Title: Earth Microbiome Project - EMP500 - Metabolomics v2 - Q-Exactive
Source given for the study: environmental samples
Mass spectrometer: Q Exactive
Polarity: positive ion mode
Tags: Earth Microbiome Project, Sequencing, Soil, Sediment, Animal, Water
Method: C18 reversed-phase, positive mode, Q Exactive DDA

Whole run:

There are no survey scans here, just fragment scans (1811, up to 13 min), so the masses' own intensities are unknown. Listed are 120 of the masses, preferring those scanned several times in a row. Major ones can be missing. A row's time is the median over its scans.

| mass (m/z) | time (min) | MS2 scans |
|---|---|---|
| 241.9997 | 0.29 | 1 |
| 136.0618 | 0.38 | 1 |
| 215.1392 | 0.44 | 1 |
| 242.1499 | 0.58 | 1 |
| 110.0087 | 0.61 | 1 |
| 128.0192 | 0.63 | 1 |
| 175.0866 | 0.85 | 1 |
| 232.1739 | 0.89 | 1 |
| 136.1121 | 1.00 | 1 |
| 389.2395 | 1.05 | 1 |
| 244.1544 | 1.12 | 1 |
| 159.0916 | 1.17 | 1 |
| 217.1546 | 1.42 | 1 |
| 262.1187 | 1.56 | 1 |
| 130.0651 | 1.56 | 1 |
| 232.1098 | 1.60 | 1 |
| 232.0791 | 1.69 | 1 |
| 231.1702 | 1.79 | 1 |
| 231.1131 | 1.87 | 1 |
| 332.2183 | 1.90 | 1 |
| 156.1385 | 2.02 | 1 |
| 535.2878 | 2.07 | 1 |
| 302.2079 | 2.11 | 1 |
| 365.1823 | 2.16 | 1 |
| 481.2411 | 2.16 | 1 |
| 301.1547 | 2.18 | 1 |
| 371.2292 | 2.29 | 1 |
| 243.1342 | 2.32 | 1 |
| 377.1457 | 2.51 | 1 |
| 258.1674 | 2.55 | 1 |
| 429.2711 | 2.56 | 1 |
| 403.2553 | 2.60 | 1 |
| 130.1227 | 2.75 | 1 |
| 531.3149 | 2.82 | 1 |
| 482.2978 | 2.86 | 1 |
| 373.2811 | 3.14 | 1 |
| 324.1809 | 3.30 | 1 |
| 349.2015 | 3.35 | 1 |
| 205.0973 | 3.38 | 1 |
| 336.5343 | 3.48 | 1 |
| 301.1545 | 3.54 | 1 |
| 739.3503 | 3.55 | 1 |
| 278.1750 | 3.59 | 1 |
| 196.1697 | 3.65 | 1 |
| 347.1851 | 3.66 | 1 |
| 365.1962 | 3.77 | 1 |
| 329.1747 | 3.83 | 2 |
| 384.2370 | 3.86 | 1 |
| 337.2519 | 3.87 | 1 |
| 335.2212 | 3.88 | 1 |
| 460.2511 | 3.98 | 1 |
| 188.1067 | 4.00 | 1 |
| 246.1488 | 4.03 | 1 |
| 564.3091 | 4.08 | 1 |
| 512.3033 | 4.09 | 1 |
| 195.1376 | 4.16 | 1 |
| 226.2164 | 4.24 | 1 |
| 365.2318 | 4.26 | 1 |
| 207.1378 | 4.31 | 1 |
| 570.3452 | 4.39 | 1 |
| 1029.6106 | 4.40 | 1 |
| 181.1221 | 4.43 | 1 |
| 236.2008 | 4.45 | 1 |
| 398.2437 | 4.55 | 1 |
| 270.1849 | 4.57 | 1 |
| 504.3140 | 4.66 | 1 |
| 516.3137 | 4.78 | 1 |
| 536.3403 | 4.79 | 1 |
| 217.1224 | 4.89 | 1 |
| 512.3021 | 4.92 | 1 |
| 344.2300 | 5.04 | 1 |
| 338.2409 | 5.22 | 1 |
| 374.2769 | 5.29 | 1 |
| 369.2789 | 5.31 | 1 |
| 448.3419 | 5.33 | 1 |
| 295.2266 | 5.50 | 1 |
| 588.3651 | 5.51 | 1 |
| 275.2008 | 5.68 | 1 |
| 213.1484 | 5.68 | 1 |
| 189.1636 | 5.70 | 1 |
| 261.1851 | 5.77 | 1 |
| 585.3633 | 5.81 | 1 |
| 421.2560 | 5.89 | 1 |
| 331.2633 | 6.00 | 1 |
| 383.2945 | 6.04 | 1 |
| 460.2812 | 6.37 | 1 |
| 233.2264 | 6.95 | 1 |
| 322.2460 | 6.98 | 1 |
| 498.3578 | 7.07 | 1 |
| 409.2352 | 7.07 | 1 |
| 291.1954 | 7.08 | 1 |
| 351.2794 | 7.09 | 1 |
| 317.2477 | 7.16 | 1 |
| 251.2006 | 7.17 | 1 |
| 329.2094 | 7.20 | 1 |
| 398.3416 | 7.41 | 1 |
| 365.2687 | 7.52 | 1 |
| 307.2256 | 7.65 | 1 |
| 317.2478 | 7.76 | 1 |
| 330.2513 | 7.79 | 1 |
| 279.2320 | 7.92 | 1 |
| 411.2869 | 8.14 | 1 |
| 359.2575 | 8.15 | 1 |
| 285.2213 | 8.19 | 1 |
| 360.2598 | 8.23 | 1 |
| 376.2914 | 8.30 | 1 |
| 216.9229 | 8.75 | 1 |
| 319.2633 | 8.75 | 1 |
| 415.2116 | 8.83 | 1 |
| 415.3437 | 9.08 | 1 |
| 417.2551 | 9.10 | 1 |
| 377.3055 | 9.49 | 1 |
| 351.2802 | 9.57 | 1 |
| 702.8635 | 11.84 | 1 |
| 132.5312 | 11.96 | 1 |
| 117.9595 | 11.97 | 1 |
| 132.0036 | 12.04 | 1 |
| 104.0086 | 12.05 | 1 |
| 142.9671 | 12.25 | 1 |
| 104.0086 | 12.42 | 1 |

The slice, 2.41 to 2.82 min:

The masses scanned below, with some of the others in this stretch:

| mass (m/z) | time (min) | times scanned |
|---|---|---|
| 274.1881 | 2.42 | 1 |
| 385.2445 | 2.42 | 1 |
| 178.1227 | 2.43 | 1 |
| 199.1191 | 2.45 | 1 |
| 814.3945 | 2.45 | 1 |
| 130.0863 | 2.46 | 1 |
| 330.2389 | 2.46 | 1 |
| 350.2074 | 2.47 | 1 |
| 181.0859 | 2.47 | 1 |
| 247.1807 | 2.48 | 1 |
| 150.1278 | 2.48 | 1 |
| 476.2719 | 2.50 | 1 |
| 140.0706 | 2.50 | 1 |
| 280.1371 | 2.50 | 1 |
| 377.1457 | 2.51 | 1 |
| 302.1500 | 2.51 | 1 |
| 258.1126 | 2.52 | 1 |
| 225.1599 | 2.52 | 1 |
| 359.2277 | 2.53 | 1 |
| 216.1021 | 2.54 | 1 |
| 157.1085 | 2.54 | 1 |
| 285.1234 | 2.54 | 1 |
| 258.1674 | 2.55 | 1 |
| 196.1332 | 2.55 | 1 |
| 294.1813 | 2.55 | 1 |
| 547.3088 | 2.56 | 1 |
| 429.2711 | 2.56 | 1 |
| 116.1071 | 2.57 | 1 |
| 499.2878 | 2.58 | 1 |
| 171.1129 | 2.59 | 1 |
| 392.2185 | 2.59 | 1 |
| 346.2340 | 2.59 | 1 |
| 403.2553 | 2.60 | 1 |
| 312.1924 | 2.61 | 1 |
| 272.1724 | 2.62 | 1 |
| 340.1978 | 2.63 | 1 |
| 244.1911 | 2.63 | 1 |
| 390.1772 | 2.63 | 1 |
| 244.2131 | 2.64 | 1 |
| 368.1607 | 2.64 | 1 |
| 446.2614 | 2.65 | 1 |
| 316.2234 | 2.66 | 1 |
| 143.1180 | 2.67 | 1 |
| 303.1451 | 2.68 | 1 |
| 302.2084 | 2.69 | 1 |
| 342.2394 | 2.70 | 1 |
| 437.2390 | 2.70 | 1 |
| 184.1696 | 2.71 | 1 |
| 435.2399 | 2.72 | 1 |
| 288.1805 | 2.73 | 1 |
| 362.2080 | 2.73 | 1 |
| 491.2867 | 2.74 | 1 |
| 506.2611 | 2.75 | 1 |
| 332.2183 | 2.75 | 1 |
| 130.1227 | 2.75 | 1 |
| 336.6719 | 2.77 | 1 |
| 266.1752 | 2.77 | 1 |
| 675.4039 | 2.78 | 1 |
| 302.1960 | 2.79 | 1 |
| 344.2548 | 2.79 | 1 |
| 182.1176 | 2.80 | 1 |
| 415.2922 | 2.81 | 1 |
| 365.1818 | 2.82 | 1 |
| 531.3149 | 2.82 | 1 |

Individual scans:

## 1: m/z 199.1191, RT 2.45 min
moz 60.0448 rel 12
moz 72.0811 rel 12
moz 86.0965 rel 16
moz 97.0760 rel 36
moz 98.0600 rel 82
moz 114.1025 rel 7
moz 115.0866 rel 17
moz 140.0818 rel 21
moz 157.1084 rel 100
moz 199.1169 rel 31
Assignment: C8H15N4O2+; most likely C8H14N4O2 as [M+H]+. No structure assigned.
Peaks:
60.0448 C2H6NO+ (loss of C6H9N3O)
72.0811 C4H10N+ (loss of C4H5N3O2)
86.0965 C5H12N+ (loss of C3H3N3O2)
97.0760 C5H9N2+ (loss of C3H6N2O2)
98.0600 C5H8NO+ (loss of C3H7N3O)
114.1025 C5H12N3+ (loss of C3H3NO2)
115.0866 C5H11N2O+ (loss of C3H4N2O)
140.0818 C6H10N3O+ (loss of C2H5NO)
157.1084 C6H13N4O+ (loss of C2H2O)
199.1169 C8H15N4O2+ precursor

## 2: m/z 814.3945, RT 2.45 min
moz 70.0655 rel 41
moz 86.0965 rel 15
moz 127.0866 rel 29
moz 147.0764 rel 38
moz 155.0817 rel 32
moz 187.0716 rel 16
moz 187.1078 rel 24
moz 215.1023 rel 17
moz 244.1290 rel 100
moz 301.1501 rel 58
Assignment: Low-mass fragments fit 155.0817 C7H11N2O2+, 147.0764 C5H11N2O3+, 127.0866 C6H11N2O+, 86.0965 C5H12N+, 70.0655 C4H8N+. Often a marker: 70.0655 (proline immonium); isomers are possible. No formula scored well. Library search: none.

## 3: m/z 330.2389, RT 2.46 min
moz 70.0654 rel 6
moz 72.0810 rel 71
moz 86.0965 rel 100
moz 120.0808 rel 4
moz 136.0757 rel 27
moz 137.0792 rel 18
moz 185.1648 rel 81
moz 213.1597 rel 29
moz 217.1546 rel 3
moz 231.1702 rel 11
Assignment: C16H32N3O4+; most likely C16H31N3O4 as [M+H]+. No structure assigned.
Peaks:
70.0654 C4H8N+
72.0810 C4H10N+
86.0965 C5H12N+
136.0757 C8H10NO+
185.1648 C10H21N2O+ (loss of C6H11NO3)
213.1597 C11H21N2O2+ (loss of C5H11NO2)
231.1702 C11H23N2O3+ (loss of C5H9NO)
Chance of each structure for C16H31N3O4 [M+H]+:
11% Leu-Val-Val, CC(C)CC(N)C(=O)NC(C(=O)NC(C(=O)O)C(C)C)C(C)C
5% Ile-Val-Val, CCC(C)C(N)C(=O)NC(C(=O)NC(C(=O)O)C(C)C)C(C)C
5% Val-Ile-Val, CCC(C)C(NC(=O)C(N)C(C)C)C(=O)NC(C(=O)O)C(C)C
3% Val-Leu-Val, CC(C)CC(NC(=O)C(N)C(C)C)C(=O)NC(C(=O)O)C(C)C
76% other

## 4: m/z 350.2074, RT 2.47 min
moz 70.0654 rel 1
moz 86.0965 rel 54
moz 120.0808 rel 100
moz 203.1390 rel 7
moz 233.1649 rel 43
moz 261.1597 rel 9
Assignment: [M+H]+ of C18H27N3O4; a weak lead is Phe-Ile-Ala, CCC(C)C(NC(=O)C(N)Cc1ccccc1)C(=O)NC(C)C(=O)O or something close to it. Class: Polypeptides.
Peaks:
86.0965 C5H12N+
120.0808 C8H10N+
203.1390 C9H19N2O3+ (loss of C9H9NO)
233.1649 C14H21N2O+ (loss of C4H7NO3)
261.1597 C15H21N2O2+ (loss of C3H7NO2)
Chance of each structure for C18H27N3O4 [M+H]+:
7% Phe-Ile-Ala, CCC(C)C(NC(=O)C(N)Cc1ccccc1)C(=O)NC(C)C(=O)O
6% Leu-Phe-Ala, CC(C)CC(N)C(=O)NC(Cc1ccccc1)C(=O)NC(C)C(=O)O
4% Ile-Phe-Ala, CCC(C)C(N)C(=O)NC(Cc1ccccc1)C(=O)NC(C)C(=O)O
3% Phe-Ala-Ile, CCC(C)C(NC(=O)C(C)NC(=O)C(N)Cc1ccccc1)C(=O)O
80% other

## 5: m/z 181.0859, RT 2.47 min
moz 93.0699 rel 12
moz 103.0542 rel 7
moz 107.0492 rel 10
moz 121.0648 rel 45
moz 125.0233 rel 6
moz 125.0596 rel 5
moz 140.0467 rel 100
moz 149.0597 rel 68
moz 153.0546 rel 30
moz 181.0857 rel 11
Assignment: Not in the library, but it fragments like 4-Allyl-2,6-dimethoxyphenol (C=CCc1cc(OC)c(O)c(OC)c1) offset by -14.0157 = -CH2. Likely C10H12O3, observed as [M+H]+. Likely change: one CH2 fewer (demethylated form or lower homolog).
Peaks:
103.0542 C8H7+ (loss of C2H6O3)
107.0492 C7H7O+ (loss of C3H6O2)
121.0648 C8H9O+ (loss of C2H4O2)
125.0233 C6H5O3+ (loss of C4H8)
125.0596 C7H9O2+ (loss of C3H4O)
140.0467 C7H8O3+•
149.0597 C9H9O2+ (loss of CH4O)
153.0546 C8H9O3+ (loss of C2H4)
181.0857 C10H13O3+ precursor

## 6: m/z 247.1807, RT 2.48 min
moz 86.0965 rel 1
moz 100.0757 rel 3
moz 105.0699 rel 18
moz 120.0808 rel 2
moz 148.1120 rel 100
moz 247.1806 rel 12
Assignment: Best ion formula, uncertain: C15H23N2O+.
Peaks:
105.0699 C8H9+ (loss of C7H14N2O)
148.1120 C10H14N+ (loss of C5H9NO)
247.1806 C15H23N2O+ precursor
Chance of each structure for C15H22N2O [M+H]+:
36% 2-(2-phenylethylamino)-1-pyrrolidin-1-ylpropan-1-one, CC(NCCc1ccccc1)C(=O)N1CCCC1
64% other

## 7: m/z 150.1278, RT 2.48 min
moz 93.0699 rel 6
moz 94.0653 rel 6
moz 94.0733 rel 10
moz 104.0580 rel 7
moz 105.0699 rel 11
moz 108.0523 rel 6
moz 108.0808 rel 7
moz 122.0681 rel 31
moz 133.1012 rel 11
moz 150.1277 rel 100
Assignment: Composition C10H16N+; not identified further.
Peaks:
93.0699 C7H9+ (loss of C3H7N)
94.0653 C6H8N+ (loss of C4H8)
105.0699 C8H9+ (loss of C2H7N)
108.0808 C7H10N+ (loss of C3H6)
150.1277 C10H16N+ precursor

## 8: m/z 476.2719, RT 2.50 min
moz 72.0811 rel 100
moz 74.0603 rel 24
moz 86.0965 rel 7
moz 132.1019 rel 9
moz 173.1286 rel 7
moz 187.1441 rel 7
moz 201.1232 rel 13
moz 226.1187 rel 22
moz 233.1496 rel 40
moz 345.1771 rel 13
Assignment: C20H38N5O8+; most likely C20H37N5O8 as [M+H]+. No structure assigned. Class: Carboxylic acids and derivatives.
Peaks:
72.0811 C4H10N+
74.0603 C3H8NO+
86.0965 C5H12N+
132.1019 C6H14NO2+
173.1286 C8H17N2O2+
187.1441 C9H19N2O2+
201.1232 C9H17N2O3+
226.1187 C10H16N3O3+
233.1496 C10H21N2O4+
345.1771 C14H25N4O6+ (loss of C6H13NO2)
Chance of each structure for C20H37N5O8 [M+H]+:
10% CC(C)CC(NC(=O)C(NC(=O)C(NC(=O)C(CO)NC(=O)CN)C(C)C)C(C)O)C(=O)O (in silico)
90% other

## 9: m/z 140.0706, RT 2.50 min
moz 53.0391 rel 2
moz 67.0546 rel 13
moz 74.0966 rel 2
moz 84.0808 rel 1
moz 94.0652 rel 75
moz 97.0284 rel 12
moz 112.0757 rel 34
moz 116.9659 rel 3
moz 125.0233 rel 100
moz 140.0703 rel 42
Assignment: C7H10NO2+; most likely C7H9NO2 as [M+H]+. No structure assigned.
Peaks:
67.0546 C5H7+ (loss of C2H3NO2)
94.0652 C6H8N+ (loss of CH2O2)
97.0284 C5H5O2+ (loss of C2H5N)
112.0757 C6H10NO+ (loss of CO)
140.0703 C7H10NO2+ precursor
Chance of each structure:
9% 3-hydroxy-7-azabicyclo[2.2.1]heptane-1-carboxylic acid, O=C(O)C12CCC(N1)C(O)C2 as [M+H-H2O]+
6% 4-ethenyl-2,3-dihydro-1H-pyrrole-2-carboxylic acid, C=CC1=CNC(C(=O)O)C1 as [M+H]+
85% other

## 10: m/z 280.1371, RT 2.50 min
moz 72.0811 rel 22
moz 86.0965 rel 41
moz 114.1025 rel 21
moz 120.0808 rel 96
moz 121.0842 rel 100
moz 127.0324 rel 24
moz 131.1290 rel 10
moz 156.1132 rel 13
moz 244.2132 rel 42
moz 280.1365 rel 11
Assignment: Low-mass fragments fit 156.1132 C7H14N3O+, 131.1290 C5H15N4+, 120.0808 C8H10N+, 114.1025 C5H12N3+, 86.0965 C5H12N+, 72.0811 C4H10N+. Often a marker: 120.0808 (phenylalanine immonium), 86.0965 (leucine or isoleucine immonium); isomers are possible. No formula scored well. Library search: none.

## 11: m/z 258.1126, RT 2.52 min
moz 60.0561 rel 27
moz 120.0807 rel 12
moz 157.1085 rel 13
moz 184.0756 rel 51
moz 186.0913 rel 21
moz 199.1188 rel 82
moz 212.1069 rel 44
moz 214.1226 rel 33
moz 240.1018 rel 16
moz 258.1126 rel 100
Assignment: Losses from the precursor: H2O to 240.1018, CO2 to 214.1226, CH2O2 to 212.1069. Low-mass fragments fit 157.1085 C6H13N4O+, 120.0807 C8H10N+. No formula scored well. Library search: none.

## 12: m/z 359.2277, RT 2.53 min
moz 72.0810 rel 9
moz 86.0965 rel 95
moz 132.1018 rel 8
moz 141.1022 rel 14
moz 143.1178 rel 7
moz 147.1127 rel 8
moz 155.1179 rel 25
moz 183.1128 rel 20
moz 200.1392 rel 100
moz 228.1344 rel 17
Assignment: C16H31N4O5+; most likely C16H30N4O5 as [M+H]+. No structure assigned. Class: Polypeptides.
Peaks:
72.0810 C4H10N+
86.0965 C5H12N+
132.1018 C6H14NO2+
141.1022 C7H13N2O+
143.1178 C7H15N2O+
147.1127 C6H15N2O2+
155.1179 C8H15N2O+
183.1128 C9H15N2O2+ (loss of C7H16N2O3)
200.1392 C9H18N3O2+ (loss of C7H13NO3)
228.1344 C10H18N3O3+ (loss of C6H13NO2)
Chance of each structure for C16H30N4O5 [M+H]+:
10% Asn-Ile-Ile, CCC(C)C(NC(=O)C(NC(=O)C(N)CC(N)=O)C(C)CC)C(=O)O
4% Asn-Ile-Leu, CCC(C)C(NC(=O)C(N)CC(N)=O)C(=O)NC(CC(C)C)C(=O)O
4% Asn-Leu-Ile, CCC(C)C(NC(=O)C(CC(C)C)NC(=O)C(N)CC(N)=O)C(=O)O
82% other

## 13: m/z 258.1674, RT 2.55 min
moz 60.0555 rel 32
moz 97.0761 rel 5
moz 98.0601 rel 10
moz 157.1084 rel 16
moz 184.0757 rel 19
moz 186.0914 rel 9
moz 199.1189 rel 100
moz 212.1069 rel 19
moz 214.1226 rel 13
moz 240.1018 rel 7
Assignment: Low-mass fragments fit 157.1084 C6H13N4O+, 97.0761 C5H9N2+. No formula scored well. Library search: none.

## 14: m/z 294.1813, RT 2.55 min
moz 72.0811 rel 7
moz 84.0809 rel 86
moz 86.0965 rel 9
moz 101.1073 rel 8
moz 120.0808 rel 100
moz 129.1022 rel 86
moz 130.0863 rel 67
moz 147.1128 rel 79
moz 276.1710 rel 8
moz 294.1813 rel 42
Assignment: [M+H]+ of C15H23N3O3; a weak lead is phenylalanyllysine, NCCCCC(NC(=O)C(N)Cc1ccccc1)C(=O)O or something close to it. Class: Carboxylic acids and derivatives.
Peaks:
72.0811 C4H10N+
84.0809 C5H10N+
86.0965 C5H12N+
101.1073 C5H13N2+ (loss of C10H11NO3)
120.0808 C8H10N+ (loss of C7H14N2O3)
129.1022 C6H13N2O+ (loss of C9H11NO2)
130.0863 C6H12NO2+ (loss of C9H12N2O)
147.1128 C6H15N2O2+ (loss of C9H9NO)
276.1710 C15H22N3O2+ (loss of H2O)
294.1813 C15H24N3O3+ precursor
Chance of each structure for C15H23N3O3 [M+H]+:
43% phenylalanyllysine, NCCCCC(NC(=O)C(N)Cc1ccccc1)C(=O)O
57% other

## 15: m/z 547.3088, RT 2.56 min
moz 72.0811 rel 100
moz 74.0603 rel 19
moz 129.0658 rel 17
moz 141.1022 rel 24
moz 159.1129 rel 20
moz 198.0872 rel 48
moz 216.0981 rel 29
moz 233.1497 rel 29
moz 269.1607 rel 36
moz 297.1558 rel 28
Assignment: Best ion formula, uncertain: C23H43N6O9+.
Peaks:
72.0811 C4H10N+
74.0603 C3H8NO+
129.0658 C5H9N2O2+
141.1022 C7H13N2O+
159.1129 C7H15N2O2+
198.0872 C8H12N3O3+
216.0981 C8H14N3O4+
233.1497 C10H21N2O4+
269.1607 C12H21N4O3+
297.1558 C13H21N4O4+

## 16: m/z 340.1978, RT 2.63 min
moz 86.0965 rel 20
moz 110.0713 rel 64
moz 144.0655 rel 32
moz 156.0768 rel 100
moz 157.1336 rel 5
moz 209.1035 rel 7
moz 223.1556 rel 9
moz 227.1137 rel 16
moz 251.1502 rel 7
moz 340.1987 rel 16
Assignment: C15H26N5O4+; most likely C15H25N5O4 as [M+H]+. No structure assigned. Class: Polypeptides.
Peaks:
86.0965 C5H12N+
110.0713 C5H8N3+
144.0655 C6H10NO3+ (loss of C9H16N4O)
156.0768 C6H10N3O2+ (loss of C9H16N2O2)
157.1336 C8H17N2O+ (loss of C7H9N3O3)
209.1035 C9H13N4O2+ (loss of C6H13NO2)
223.1556 C11H19N4O+ (loss of C4H7NO3)
227.1137 C9H15N4O3+ (loss of C6H11NO)
251.1502 C12H19N4O2+ (loss of C3H7NO2)
340.1987 C15H26N5O4+ precursor
Chance of each structure for C15H25N5O4 [M+H]+:
46% CCC(C)C(NC(=O)C(C)N)C(=O)NC(Cc1cnc[nH]1)C(=O)O
5% CC(C)CC(NC(=O)C(C)N)C(=O)NC(Cc1cnc[nH]1)C(=O)O
49% other

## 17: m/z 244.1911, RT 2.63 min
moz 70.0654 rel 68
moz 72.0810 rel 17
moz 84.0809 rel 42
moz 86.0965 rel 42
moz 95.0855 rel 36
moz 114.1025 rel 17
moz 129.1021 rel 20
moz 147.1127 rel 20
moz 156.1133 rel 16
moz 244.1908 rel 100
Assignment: C13H26NO3+; most likely C13H25NO3 as [M+H]+. No structure assigned.
Peaks:
70.0654 C4H8N+ (loss of C9H18O3)
72.0810 C4H10N+ (loss of C9H16O3)
84.0809 C5H10N+ (loss of C8H16O3)
86.0965 C5H12N+ (loss of C8H14O3)
95.0855 C7H11+ (loss of C6H15NO3)
244.1908 C13H26NO3+ precursor

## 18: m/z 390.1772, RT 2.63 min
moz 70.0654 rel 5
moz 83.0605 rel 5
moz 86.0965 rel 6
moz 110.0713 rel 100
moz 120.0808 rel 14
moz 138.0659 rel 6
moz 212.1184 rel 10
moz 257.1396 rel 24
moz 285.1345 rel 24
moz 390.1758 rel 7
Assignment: [M+H]+ of C18H23N5O5; probably NC(Cc1cnc[nH]1)C(=O)NC(Cc1ccccc1)C(=O)NC(CO)C(=O)O or a near isomer. Class: Polypeptides.
Peaks:
70.0654 C4H8N+
83.0605 C4H7N2+
86.0965 C5H12N+
110.0713 C5H8N3+
120.0808 C8H10N+
138.0659 C6H8N3O+
212.1184 C13H14N3+ (loss of C5H10N2O5)
257.1396 C14H17N4O+ (loss of C4H7NO4)
285.1345 C15H17N4O2+ (loss of C3H7NO3)
390.1758 C18H24N5O5+ precursor

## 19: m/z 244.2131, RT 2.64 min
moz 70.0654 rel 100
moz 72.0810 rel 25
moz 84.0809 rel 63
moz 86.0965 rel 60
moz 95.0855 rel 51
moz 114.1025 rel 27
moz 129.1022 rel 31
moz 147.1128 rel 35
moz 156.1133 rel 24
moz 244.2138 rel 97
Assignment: Formula candidates: C11H26N5O+ 0.81. If right, neutral C11H25N5O, [M+H]+. Assuming C11H26N5O+: assigned product ions: 156.1133 C7H14N3O+, 129.1022 C6H13N2O+, 114.1025 C5H12N3+, 95.0855 C7H11+, 86.0965 C5H12N+, 84.0809 C5H10N+, 72.0810 C4H10N+, 70.0654 C4H8N+. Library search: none.

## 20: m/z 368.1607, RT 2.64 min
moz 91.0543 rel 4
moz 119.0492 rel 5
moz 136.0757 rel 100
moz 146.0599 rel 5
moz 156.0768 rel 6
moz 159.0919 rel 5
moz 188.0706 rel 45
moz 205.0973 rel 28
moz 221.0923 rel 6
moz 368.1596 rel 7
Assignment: [M+H]+ of C20H21N3O4; probably YW dipeptide, NC(Cc1ccc(O)cc1)C(=O)NC(Cc1c[nH]c2ccccc12)C(=O)O or a near isomer. Class: Carboxylic acids and derivatives.
Peaks:
119.0492 C8H7O+
136.0757 C8H10NO+
146.0599 C9H8NO+
156.0768 C6H10N3O2+
159.0919 C10H11N2+
188.0706 C11H10NO2+ (loss of C9H12N2O2)
205.0973 C11H13N2O2+ (loss of C9H9NO2)
221.0923 C11H13N2O3+ (loss of C9H9NO)
368.1596 C20H22N3O4+ precursor

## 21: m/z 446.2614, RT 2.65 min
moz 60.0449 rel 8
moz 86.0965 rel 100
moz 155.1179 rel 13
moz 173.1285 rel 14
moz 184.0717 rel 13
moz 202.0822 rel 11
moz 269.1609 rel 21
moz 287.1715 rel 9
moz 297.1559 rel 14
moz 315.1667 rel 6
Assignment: C19H36N5O7+; most likely C19H35N5O7 as [M+H]+. No structure assigned. Class: Polypeptides.
Peaks:
60.0449 C2H6NO+
86.0965 C5H12N+
155.1179 C8H15N2O+
173.1285 C8H17N2O2+
184.0717 C7H10N3O3+
202.0822 C7H12N3O4+
269.1609 C12H21N4O3+ (loss of C7H15NO4)
287.1715 C12H23N4O4+ (loss of C7H13NO3)
297.1559 C13H21N4O4+ (loss of C6H15NO3)
315.1667 C13H23N4O5+ (loss of C6H13NO2)

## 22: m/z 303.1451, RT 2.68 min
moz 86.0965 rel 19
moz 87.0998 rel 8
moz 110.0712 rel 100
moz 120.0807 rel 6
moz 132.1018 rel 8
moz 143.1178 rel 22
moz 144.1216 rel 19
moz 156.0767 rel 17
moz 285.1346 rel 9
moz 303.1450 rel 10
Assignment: [M+H]+ of C15H18N4O3; a weak lead is Histidinyl-Phenylalanine, NC(Cc1cnc[nH]1)C(=O)NC(Cc1ccccc1)C(=O)O or something close to it. Class: Carboxylic acids and derivatives.
Peaks:
86.0965 C5H12N+
110.0712 C5H8N3+ (loss of C10H11NO3)
120.0807 C8H10N+ (loss of C7H9N3O3)
132.1018 C6H14NO2+ (loss of C9H5N3O)
143.1178 C7H15N2O+ (loss of C8H4N2O2)
156.0767 C6H10N3O2+ (loss of C9H9NO)
285.1346 C15H17N4O2+ (loss of H2O)
303.1450 C15H19N4O3+ precursor
Chance of each structure for C15H18N4O3 [M+H]+:
17% Histidinyl-Phenylalanine, NC(Cc1cnc[nH]1)C(=O)NC(Cc1ccccc1)C(=O)O
5% Phe-his, NC(Cc1ccccc1)C(=O)NC(Cc1cnc[nH]1)C(=O)O
78% other

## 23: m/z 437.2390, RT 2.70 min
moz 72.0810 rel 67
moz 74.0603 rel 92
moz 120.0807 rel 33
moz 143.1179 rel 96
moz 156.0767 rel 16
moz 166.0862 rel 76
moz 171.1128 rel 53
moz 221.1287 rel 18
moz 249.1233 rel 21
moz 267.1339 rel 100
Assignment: C21H33N4O6+; most likely C21H32N4O6 as [M+H]+. No structure assigned. Class: Polypeptides.
Peaks:
72.0810 C4H10N+
74.0603 C3H8NO+
120.0807 C8H10N+
143.1179 C7H15N2O+
156.0767 C6H10N3O2+
166.0862 C9H12NO2+
171.1128 C8H15N2O2+
221.1287 C12H17N2O2+
249.1233 C13H17N2O3+ (loss of C8H16N2O3)
267.1339 C13H19N2O4+ (loss of C8H14N2O2)
Chance of each structure for C21H32N4O6 [M+H]+:
13% CC(C)CC(NC(=O)CN)C(=O)NC(C(=O)NC(Cc1ccccc1)C(=O)O)C(C)O (in silico)
87% other

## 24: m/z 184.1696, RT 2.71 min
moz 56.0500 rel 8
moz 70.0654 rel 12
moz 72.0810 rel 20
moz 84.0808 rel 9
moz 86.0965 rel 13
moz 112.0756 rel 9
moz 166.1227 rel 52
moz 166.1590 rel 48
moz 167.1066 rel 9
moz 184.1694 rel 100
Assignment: Composition C11H22NO+; not identified further.
Peaks:
56.0500 C3H6N+ (loss of C8H16O)
70.0654 C4H8N+ (loss of C7H14O)
72.0810 C4H10N+ (loss of C7H12O)
84.0808 C5H10N+ (loss of C6H12O)
86.0965 C5H12N+ (loss of C6H10O)
112.0756 C6H10NO+ (loss of C5H12)
166.1590 C11H20N+ (loss of H2O)
184.1694 C11H22NO+ precursor

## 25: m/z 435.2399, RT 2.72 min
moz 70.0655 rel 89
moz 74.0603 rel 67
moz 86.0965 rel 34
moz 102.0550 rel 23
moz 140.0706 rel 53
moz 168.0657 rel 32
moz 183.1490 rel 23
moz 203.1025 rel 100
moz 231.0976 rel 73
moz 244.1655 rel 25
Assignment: Low-mass fragments fit 168.0657 C8H10NO3+, 140.0706 C7H10NO2+, 102.0550 C4H8NO2+, 86.0965 C5H12N+, 74.0603 C3H8NO+, 70.0655 C4H8N+. Often a marker: 86.0965 (leucine or isoleucine immonium), 70.0655 (proline immonium); isomers are possible. No formula scored well. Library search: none.

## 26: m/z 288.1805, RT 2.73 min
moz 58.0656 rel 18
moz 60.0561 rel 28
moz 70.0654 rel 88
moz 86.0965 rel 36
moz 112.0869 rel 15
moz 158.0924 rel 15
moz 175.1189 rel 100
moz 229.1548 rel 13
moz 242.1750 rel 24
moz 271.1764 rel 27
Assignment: C14H26NO5+; most likely C14H25NO5 as [M+H]+. No structure assigned. Class: Carboxylic acids and derivatives.
Peaks:
58.0656 C3H8N+
70.0654 C4H8N+
86.0965 C5H12N+
242.1750 C13H24NO3+ (loss of CH2O2)

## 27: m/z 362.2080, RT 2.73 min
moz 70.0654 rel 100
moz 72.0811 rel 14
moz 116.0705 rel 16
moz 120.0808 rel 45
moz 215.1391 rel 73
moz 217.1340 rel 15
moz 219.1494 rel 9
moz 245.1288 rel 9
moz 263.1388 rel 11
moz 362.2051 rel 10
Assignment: C19H28N3O4+; most likely C19H27N3O4 as [M+H]+. No structure assigned.
Peaks:
70.0654 C4H8N+
72.0811 C4H10N+
116.0705 C5H10NO2+
120.0808 C8H10N+
215.1391 C10H19N2O3+ (loss of C9H9NO)
217.1340 C13H17N2O+ (loss of C6H11NO3)
219.1494 C13H19N2O+ (loss of C6H9NO3)
245.1288 C14H17N2O2+ (loss of C5H11NO2)
263.1388 C14H19N2O3+ (loss of C5H9NO)
362.2051 C19H28N3O4+ precursor

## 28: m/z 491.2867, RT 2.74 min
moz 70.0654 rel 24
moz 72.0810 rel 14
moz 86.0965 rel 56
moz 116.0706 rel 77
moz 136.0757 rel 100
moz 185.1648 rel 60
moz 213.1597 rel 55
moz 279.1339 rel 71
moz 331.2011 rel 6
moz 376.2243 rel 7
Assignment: C25H39N4O6+; most likely C25H38N4O6 as [M+H]+. No structure assigned. Class: Polypeptides.
Peaks:
70.0654 C4H8N+
72.0810 C4H10N+
86.0965 C5H12N+
116.0706 C5H10NO2+
136.0757 C8H10NO+
185.1648 C10H21N2O+
213.1597 C11H21N2O2+
279.1339 C14H19N2O4+
331.2011 C19H27N2O3+ (loss of C6H12N2O3)
Chance of each structure for C25H38N4O6 [M+H]+:
8% CC(C)CC(N)C(=O)NC(C(=O)NC(Cc1ccc(O)cc1)C(=O)N1CCCC1C(=O)O)C(C)C (in silico)
3% CCC(C)C(N)C(=O)NC(C(=O)NC(Cc1ccc(O)cc1)C(=O)N1CCCC1C(=O)O)C(C)C (in silico)
89% other

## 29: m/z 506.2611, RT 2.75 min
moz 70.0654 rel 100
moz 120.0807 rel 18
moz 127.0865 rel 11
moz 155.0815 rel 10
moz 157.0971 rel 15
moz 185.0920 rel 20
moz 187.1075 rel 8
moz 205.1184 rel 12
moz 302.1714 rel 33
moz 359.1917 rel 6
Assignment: Best ion formula, uncertain: C24H36N5O7+. This ion alone may not settle the call.
Peaks:
70.0654 C4H8N+
120.0807 C8H10N+
127.0865 C6H11N2O+
155.0815 C7H11N2O2+
157.0971 C7H13N2O2+
185.0920 C8H13N2O3+
187.1075 C8H15N2O3+
205.1184 C8H17N2O4+
302.1714 C13H24N3O5+
359.1917 C15H27N4O6+ (loss of C9H9NO)

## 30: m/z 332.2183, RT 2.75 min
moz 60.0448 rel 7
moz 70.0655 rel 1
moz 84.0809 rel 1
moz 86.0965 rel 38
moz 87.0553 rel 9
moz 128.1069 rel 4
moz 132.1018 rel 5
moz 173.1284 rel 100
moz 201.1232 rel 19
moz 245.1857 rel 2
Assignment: C15H30N3O5+; most likely C15H29N3O5 as [M+H]+. No structure assigned. Class: Carboxylic acids and derivatives.
Peaks:
60.0448 C2H6NO+
86.0965 C5H12N+
87.0553 C3H7N2O+
128.1069 C7H14NO+
132.1018 C6H14NO2+
173.1284 C8H17N2O2+ (loss of C7H13NO3)
201.1232 C9H17N2O3+ (loss of C6H13NO2)
Chance of each structure for C15H29N3O5 [M+H]+:
16% Ser-Ile-Ile, CCC(C)C(NC(=O)C(NC(=O)C(N)CO)C(C)CC)C(=O)O
10% Ser-Ile-Leu, CCC(C)C(NC(=O)C(N)CO)C(=O)NC(CC(C)C)C(=O)O
4% Ser-Leu-Leu, CC(C)CC(NC(=O)C(CC(C)C)NC(=O)C(N)CO)C(=O)O
4% Ser-Leu-Ile, CCC(C)C(NC(=O)C(CC(C)C)NC(=O)C(N)CO)C(=O)O
66% other

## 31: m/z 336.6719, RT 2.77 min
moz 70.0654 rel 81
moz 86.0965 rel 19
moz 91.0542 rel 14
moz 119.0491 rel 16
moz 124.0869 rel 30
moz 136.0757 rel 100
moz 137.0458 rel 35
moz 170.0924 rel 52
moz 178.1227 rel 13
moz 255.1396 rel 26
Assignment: Low-mass fragments fit 136.0757 C8H10NO+, 124.0869 C6H10N3+, 91.0542 C7H7+, 86.0965 C5H12N+, 70.0654 C4H8N+. Often a marker: 136.0757 (tyrosine immonium), 86.0965 (leucine or isoleucine immonium), 70.0654 (proline immonium); isomers are possible. No formula scored well. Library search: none.

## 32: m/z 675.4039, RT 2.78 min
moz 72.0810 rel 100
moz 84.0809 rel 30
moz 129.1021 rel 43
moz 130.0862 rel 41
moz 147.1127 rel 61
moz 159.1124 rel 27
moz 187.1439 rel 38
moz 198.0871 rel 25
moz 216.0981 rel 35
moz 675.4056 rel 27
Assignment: Low-mass fragments fit 159.1124 C7H15N2O2+, 147.1127 C6H15N2O2+, 130.0862 C6H12NO2+, 129.1021 C6H13N2O+, 84.0809 C5H10N+, 72.0810 C4H10N+. Often a marker: 84.0809 (lysine or pipecolate immonium); isomers are possible. No formula scored well. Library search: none.

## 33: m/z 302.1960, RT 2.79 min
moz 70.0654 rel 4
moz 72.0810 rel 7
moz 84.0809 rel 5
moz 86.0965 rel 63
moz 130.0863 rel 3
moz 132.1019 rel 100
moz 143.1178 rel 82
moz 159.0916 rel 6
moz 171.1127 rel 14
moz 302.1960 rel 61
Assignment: C15H28NO5+; most likely C15H27NO5 as [M+H]+. No structure assigned. This scan alone may not settle the call.
Peaks:
72.0810 C4H10N+
84.0809 C5H10N+
86.0965 C5H12N+
132.1019 C6H14NO2+ (loss of C9H14O3)
302.1960 C15H28NO5+ precursor

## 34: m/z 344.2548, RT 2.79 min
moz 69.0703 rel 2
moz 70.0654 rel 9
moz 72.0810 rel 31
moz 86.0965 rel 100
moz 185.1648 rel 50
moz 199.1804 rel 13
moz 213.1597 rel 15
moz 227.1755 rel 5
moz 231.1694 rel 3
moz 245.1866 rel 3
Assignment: [M+H]+ of C17H33N3O4; a weak lead is Val-Leu-Ile, CCC(C)C(NC(=O)C(CC(C)C)NC(=O)C(N)C(C)C)C(=O)O or something close to it. Class: Polypeptides.
Peaks:
70.0654 C4H8N+
72.0810 C4H10N+
86.0965 C5H12N+
185.1648 C10H21N2O+ (loss of C7H13NO3)
199.1804 C11H23N2O+ (loss of C6H11NO3)
213.1597 C11H21N2O2+ (loss of C6H13NO2)
227.1755 C12H23N2O2+ (loss of C5H11NO2)

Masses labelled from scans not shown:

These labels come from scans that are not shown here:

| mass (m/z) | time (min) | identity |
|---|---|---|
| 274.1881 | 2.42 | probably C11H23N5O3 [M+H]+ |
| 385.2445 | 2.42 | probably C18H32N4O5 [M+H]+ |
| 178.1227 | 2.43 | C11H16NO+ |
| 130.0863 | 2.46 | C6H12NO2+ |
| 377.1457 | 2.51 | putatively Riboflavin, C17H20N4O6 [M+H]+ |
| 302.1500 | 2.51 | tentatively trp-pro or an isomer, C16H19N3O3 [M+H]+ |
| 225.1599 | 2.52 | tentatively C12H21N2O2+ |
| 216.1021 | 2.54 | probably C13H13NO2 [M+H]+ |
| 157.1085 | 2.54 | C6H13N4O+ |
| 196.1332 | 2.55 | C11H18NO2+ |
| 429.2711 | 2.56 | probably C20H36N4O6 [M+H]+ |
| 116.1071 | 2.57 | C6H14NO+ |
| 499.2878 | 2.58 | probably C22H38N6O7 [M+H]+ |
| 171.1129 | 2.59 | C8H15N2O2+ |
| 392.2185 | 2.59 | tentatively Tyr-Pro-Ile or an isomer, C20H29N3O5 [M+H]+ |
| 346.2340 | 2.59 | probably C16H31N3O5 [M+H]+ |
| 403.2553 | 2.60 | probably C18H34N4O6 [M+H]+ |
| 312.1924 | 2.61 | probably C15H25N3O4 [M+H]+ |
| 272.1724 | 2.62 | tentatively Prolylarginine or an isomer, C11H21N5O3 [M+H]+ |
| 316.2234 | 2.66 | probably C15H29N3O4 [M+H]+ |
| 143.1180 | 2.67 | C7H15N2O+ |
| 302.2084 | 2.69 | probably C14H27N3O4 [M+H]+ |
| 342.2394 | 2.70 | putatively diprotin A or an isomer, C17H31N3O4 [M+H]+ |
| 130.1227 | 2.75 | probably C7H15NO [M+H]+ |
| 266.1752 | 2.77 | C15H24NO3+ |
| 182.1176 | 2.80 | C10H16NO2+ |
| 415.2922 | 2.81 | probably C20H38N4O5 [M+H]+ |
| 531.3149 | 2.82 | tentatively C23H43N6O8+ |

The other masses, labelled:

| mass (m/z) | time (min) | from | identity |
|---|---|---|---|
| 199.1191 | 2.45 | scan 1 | probably C8H14N4O2 [M+H]+ |
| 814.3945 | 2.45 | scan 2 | unknown |
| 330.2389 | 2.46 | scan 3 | probably C16H31N3O4 [M+H]+ |
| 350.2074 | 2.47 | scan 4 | tentatively Phe-Ile-Ala or an isomer, C18H27N3O4 [M+H]+ |
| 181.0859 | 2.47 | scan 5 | probably C10H12O3 [M+H]+ |
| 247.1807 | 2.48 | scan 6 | tentatively C15H23N2O+ |
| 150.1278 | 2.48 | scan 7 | C10H16N+ |
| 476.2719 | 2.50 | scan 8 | probably C20H37N5O8 [M+H]+ |
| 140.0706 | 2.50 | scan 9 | probably C7H9NO2 [M+H]+ |
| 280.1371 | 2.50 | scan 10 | unknown |
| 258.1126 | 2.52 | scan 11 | unknown |
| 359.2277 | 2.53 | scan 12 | probably C16H30N4O5 [M+H]+ |
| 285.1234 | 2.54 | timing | probably [M+H-NH3]+ of the molecule that gives 302.1500 (tentatively trp-pro or an isomer) |
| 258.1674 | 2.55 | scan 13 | unknown |
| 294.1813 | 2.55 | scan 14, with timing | tentatively phenylalanyllysine or an isomer, C15H23N3O3 [M+H]+, though it may just be [M+H-H2O]+ of the molecule that gives 312.1924 (C15H25N3O4) |
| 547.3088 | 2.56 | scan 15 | tentatively C23H43N6O9+ |
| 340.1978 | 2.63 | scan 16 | probably C15H25N5O4 [M+H]+ |
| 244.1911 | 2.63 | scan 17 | probably C13H25NO3 [M+H]+ |
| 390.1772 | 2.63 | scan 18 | likely NC(Cc1cnc[nH]1)C(=O)NC(Cc1ccccc1)C(=O)NC(CO)C(=O)O or an isomer, C18H23N5O5 [M+H]+ |
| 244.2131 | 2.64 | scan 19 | unknown |
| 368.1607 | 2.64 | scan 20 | likely YW dipeptide or an isomer, C20H21N3O4 [M+H]+ |
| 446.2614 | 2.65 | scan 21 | probably C19H35N5O7 [M+H]+ |
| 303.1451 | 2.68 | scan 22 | tentatively Histidinyl-Phenylalanine or an isomer, C15H18N4O3 [M+H]+ |
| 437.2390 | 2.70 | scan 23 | probably C21H32N4O6 [M+H]+ |
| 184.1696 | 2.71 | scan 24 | C11H22NO+ |
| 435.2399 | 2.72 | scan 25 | unknown |
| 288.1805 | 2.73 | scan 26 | probably C14H25NO5 [M+H]+ |
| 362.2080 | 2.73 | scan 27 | probably C19H27N3O4 [M+H]+ |
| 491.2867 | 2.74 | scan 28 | probably C25H38N4O6 [M+H]+ |
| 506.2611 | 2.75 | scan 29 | tentatively C24H36N5O7+ |
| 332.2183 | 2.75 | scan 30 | probably C15H29N3O5 [M+H]+ |
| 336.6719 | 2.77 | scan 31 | unknown |
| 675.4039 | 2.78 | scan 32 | unknown |
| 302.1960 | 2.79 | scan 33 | probably C15H27NO5 [M+H]+ |
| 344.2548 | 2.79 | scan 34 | tentatively Val-Leu-Ile or an isomer, C17H33N3O4 [M+H]+ |
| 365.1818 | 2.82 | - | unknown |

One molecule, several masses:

- At 2.51 min, 2 masses probably come from one molecule, tentatively trp-pro or an isomer (C16H19N3O3): 302.1500 [M+H]+ and 285.1234 [M+H-NH3]+.